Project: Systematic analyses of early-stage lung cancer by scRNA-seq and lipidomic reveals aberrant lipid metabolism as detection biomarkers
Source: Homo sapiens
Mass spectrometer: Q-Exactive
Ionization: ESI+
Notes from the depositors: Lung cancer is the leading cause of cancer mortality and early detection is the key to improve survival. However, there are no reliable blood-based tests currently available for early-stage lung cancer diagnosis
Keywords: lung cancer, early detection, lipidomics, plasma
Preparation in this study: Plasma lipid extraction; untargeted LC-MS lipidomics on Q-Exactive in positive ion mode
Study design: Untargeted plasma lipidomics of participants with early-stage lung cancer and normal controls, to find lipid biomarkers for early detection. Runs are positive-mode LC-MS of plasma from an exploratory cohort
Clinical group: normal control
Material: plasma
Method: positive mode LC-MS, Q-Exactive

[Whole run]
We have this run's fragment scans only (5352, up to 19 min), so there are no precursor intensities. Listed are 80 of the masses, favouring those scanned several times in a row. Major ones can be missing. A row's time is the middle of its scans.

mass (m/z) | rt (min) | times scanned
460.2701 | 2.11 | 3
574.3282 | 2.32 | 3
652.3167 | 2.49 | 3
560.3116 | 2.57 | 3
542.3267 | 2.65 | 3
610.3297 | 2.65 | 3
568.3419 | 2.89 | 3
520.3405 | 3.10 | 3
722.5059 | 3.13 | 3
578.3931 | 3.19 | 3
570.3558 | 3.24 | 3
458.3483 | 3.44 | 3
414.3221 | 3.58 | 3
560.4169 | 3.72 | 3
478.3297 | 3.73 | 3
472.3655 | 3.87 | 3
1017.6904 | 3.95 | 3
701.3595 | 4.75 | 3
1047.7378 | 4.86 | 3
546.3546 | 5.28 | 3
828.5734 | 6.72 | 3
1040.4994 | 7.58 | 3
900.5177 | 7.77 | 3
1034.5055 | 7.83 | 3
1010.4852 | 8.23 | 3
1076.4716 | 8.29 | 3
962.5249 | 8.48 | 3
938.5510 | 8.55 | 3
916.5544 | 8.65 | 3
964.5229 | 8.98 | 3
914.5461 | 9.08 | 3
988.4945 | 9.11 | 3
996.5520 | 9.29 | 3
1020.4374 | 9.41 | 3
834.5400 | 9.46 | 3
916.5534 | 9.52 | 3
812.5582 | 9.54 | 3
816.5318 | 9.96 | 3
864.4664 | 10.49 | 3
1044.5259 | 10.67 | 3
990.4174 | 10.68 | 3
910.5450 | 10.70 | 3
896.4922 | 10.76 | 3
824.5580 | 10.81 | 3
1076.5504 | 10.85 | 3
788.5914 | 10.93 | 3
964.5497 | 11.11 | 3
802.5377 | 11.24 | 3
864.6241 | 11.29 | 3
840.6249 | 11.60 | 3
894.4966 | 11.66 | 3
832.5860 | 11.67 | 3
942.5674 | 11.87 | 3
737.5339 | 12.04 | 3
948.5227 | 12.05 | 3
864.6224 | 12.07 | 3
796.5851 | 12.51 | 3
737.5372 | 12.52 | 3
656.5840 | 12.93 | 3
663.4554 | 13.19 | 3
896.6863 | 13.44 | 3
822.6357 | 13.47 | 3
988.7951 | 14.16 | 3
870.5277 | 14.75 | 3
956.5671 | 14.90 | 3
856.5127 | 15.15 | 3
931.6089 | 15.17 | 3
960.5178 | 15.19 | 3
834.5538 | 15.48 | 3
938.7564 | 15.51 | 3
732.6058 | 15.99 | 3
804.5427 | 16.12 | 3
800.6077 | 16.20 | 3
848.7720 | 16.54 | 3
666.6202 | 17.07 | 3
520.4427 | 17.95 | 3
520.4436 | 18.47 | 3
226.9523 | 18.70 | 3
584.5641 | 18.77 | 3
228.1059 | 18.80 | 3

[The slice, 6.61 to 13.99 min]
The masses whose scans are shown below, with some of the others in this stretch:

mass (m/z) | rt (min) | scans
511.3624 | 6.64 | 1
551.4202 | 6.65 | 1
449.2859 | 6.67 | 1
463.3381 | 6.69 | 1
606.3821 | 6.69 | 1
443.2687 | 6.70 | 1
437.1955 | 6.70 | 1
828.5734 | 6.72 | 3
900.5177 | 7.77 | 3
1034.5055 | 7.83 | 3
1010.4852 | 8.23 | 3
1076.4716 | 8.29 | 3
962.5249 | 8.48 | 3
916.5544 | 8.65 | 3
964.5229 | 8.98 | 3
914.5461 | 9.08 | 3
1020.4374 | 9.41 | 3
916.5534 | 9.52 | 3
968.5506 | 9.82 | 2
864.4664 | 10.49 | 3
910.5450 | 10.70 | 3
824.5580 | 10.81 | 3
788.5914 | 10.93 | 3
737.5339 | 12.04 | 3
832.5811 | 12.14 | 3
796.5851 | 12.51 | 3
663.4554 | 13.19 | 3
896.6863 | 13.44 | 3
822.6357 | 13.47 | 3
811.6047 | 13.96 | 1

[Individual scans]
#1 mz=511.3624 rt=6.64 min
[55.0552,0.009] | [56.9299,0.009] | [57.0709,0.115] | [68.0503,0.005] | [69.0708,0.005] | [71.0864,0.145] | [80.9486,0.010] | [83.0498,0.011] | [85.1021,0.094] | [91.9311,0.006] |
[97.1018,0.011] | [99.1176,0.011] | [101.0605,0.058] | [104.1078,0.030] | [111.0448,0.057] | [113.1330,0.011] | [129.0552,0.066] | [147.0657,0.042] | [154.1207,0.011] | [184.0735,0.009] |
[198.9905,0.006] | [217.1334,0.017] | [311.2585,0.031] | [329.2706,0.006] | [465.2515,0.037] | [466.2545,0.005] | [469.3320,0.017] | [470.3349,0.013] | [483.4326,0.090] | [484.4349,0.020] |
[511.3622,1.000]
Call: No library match. No confident formula. By mass alone: 113.1330 C8H17+, 104.1078 C5H14NO+, 99.1176 C7H15+, 97.1018 C7H13+, 85.1021 C6H13+, 71.0864 C5H11+, 57.0709 C4H9+, 55.0552 C4H7+. Often a marker: 104.1078 (choline); isomers are possible.

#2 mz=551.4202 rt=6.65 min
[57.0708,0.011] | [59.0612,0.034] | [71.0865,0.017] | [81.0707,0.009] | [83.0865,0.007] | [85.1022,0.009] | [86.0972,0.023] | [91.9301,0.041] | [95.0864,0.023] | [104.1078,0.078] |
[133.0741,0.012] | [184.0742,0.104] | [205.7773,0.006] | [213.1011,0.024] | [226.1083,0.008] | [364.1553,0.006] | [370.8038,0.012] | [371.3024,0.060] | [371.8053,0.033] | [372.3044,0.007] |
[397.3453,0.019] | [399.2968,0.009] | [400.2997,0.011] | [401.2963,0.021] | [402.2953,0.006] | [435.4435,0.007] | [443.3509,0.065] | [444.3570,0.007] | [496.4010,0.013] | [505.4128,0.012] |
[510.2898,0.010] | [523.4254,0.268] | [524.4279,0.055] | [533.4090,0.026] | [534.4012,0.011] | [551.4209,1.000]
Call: Best ion formula, uncertain: C28H60N2O6P+.
Possible structures for C28H59N2O6P [M+H]+ (probability): 0.17 CCCCCCCCCCCCCCCCCC(=O)NCC(COP(=O)([O-])OCC[N+](C)(C)C)OCC; 0.83 none of these
Annotated peaks: 551.4209 C28H60N2O6P+ precursor; 533.4090 C28H58N2O5P+ (H2O lost); 523.4254 C27H60N2O5P+ (CO lost); 505.4128 C27H58N2O4P+ (CH2O2 lost); 397.3453 C23H45N2O3+; 213.1011 C6H18N2O4P+; 104.1078 C5H14NO+; 95.0864 C7H11+; 86.0972 C5H12N+; 71.0865 C5H11+; 59.0612 C2H7N2+; 57.0708 C4H9+

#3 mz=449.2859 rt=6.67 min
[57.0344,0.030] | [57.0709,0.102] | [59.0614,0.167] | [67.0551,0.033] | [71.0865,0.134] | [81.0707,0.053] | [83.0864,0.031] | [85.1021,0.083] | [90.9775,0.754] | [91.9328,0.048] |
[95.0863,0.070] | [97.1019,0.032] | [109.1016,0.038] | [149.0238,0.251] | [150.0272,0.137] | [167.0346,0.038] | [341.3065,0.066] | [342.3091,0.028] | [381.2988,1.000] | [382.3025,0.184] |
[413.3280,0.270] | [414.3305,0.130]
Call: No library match. No confident formula. By mass alone: 95.0863 C7H11+, 85.1021 C6H13+, 81.0707 C6H9+, 71.0865 C5H11+, 59.0614 C2H7N2+, 57.0709 C4H9+.

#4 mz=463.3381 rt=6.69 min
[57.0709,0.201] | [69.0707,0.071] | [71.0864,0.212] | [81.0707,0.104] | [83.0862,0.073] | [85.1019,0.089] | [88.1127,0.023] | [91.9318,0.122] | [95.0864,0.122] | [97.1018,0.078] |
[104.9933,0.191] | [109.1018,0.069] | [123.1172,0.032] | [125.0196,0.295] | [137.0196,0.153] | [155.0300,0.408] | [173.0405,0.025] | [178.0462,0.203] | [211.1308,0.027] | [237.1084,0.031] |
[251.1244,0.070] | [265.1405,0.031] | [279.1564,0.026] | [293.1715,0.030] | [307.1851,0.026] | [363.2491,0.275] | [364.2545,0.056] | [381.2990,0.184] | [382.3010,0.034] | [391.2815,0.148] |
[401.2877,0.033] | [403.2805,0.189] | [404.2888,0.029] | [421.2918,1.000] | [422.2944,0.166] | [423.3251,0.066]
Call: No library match. No confident formula. Precursor loses C3H6 to 421.2918. By mass alone: 109.1018 C8H13+, 97.1018 C7H13+, 95.0864 C7H11+, 85.1019 C6H13+, 83.0862 C6H11+, 81.0707 C6H9+, 71.0864 C5H11+, 69.0707 C5H9+, 57.0709 C4H9+.

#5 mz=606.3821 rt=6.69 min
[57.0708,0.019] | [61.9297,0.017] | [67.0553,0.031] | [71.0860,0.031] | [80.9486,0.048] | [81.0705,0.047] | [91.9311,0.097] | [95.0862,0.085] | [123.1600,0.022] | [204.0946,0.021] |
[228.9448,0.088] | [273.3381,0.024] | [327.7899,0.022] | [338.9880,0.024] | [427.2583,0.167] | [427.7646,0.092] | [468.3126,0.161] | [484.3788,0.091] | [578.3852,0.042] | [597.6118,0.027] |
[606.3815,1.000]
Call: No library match. No confident formula. By mass alone: 95.0862 C7H11+, 81.0705 C6H9+, 71.0860 C5H11+, 67.0553 C5H7+, 57.0708 C4H9+.

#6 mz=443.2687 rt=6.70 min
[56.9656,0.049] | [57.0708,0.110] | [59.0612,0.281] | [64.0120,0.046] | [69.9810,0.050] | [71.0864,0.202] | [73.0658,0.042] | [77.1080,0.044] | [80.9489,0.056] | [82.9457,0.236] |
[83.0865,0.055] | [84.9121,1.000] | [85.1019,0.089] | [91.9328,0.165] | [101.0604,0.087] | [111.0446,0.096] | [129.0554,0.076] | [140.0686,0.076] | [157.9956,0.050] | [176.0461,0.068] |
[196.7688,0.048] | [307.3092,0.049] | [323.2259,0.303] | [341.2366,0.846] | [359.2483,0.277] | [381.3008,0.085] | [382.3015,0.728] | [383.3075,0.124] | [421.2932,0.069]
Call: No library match. No confident formula. By mass alone: 85.1019 C6H13+, 83.0865 C6H11+, 71.0864 C5H11+, 59.0612 C2H7N2+, 57.0708 C4H9+.

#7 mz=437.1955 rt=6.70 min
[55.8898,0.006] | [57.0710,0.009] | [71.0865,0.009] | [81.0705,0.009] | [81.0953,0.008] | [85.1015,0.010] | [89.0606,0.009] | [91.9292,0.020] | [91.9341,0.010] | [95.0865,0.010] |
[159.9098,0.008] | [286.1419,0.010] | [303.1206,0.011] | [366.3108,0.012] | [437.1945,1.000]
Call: Best ion formula, uncertain: C24H30NaO6+. The call may need more than this one scan.
Possible structures for C24H30O6 [M+Na]+ (probability): 0.13 Dimethyldibenzylidene sorbitol, Cc1ccc(C2OC3COC(c4ccc(C)c(C)c4)OC3C(C(O)CO)O2)cc1C; 0.87 none of these
Annotated peaks: 437.1945 C24H30NaO6+ precursor; 303.1206 C15H20NaO5+ (C9H10O lost); 95.0865 C7H11+; 85.1015 C6H13+; 81.0705 C6H9+; 71.0865 C5H11+; 57.0710 C4H9+

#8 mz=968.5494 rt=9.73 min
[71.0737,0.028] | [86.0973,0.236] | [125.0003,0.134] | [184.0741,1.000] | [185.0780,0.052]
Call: Best ion formula, uncertain: C48H84NNaO15P+. This ion alone may not settle the call.
Annotated peaks: 86.0973 C5H12N+

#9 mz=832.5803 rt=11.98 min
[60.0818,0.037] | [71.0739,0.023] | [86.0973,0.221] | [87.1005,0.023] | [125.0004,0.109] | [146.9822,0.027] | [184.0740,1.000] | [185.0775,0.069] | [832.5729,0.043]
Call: Best ion formula, uncertain: C44H83NO11P+.
Annotated peaks: 832.5729 C44H83NO11P+ precursor; 125.0004 C2H6O4P+; 86.0973 C5H12N+

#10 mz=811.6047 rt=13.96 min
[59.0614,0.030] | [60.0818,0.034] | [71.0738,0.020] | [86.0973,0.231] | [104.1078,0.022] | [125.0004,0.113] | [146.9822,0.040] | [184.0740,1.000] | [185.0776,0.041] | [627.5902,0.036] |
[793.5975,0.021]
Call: Probably PC 38:4, C46H84NO8P, as [M+H]+. What was isolated is the M+1 isotope of that ion.

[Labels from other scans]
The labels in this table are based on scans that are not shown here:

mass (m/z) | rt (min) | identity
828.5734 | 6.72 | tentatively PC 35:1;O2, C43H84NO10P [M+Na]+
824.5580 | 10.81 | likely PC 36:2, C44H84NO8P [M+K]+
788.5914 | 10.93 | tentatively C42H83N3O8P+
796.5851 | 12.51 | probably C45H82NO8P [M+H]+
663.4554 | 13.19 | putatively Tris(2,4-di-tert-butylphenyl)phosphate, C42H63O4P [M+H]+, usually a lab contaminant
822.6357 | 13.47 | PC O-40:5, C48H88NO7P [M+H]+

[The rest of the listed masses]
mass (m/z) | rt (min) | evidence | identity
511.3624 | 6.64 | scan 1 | not assigned
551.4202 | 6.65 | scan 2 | tentatively C28H60N2O6P+
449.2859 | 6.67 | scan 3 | not assigned
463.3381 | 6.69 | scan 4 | not assigned
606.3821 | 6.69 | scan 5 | not assigned
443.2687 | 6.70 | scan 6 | not assigned
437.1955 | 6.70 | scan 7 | tentatively C24H30NaO6+
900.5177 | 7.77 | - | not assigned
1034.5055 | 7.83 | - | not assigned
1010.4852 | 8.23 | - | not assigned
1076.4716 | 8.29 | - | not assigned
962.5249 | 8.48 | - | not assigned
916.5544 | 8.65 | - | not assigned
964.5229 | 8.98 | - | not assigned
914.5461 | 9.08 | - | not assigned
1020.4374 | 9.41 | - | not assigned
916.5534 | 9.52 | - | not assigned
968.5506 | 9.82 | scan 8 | tentatively C48H84NNaO15P+
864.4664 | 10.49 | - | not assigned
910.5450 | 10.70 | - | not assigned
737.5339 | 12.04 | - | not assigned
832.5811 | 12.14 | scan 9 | tentatively C44H83NO11P+
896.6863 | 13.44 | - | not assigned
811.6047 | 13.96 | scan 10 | perhaps an isotope peak of C46H85NO8P+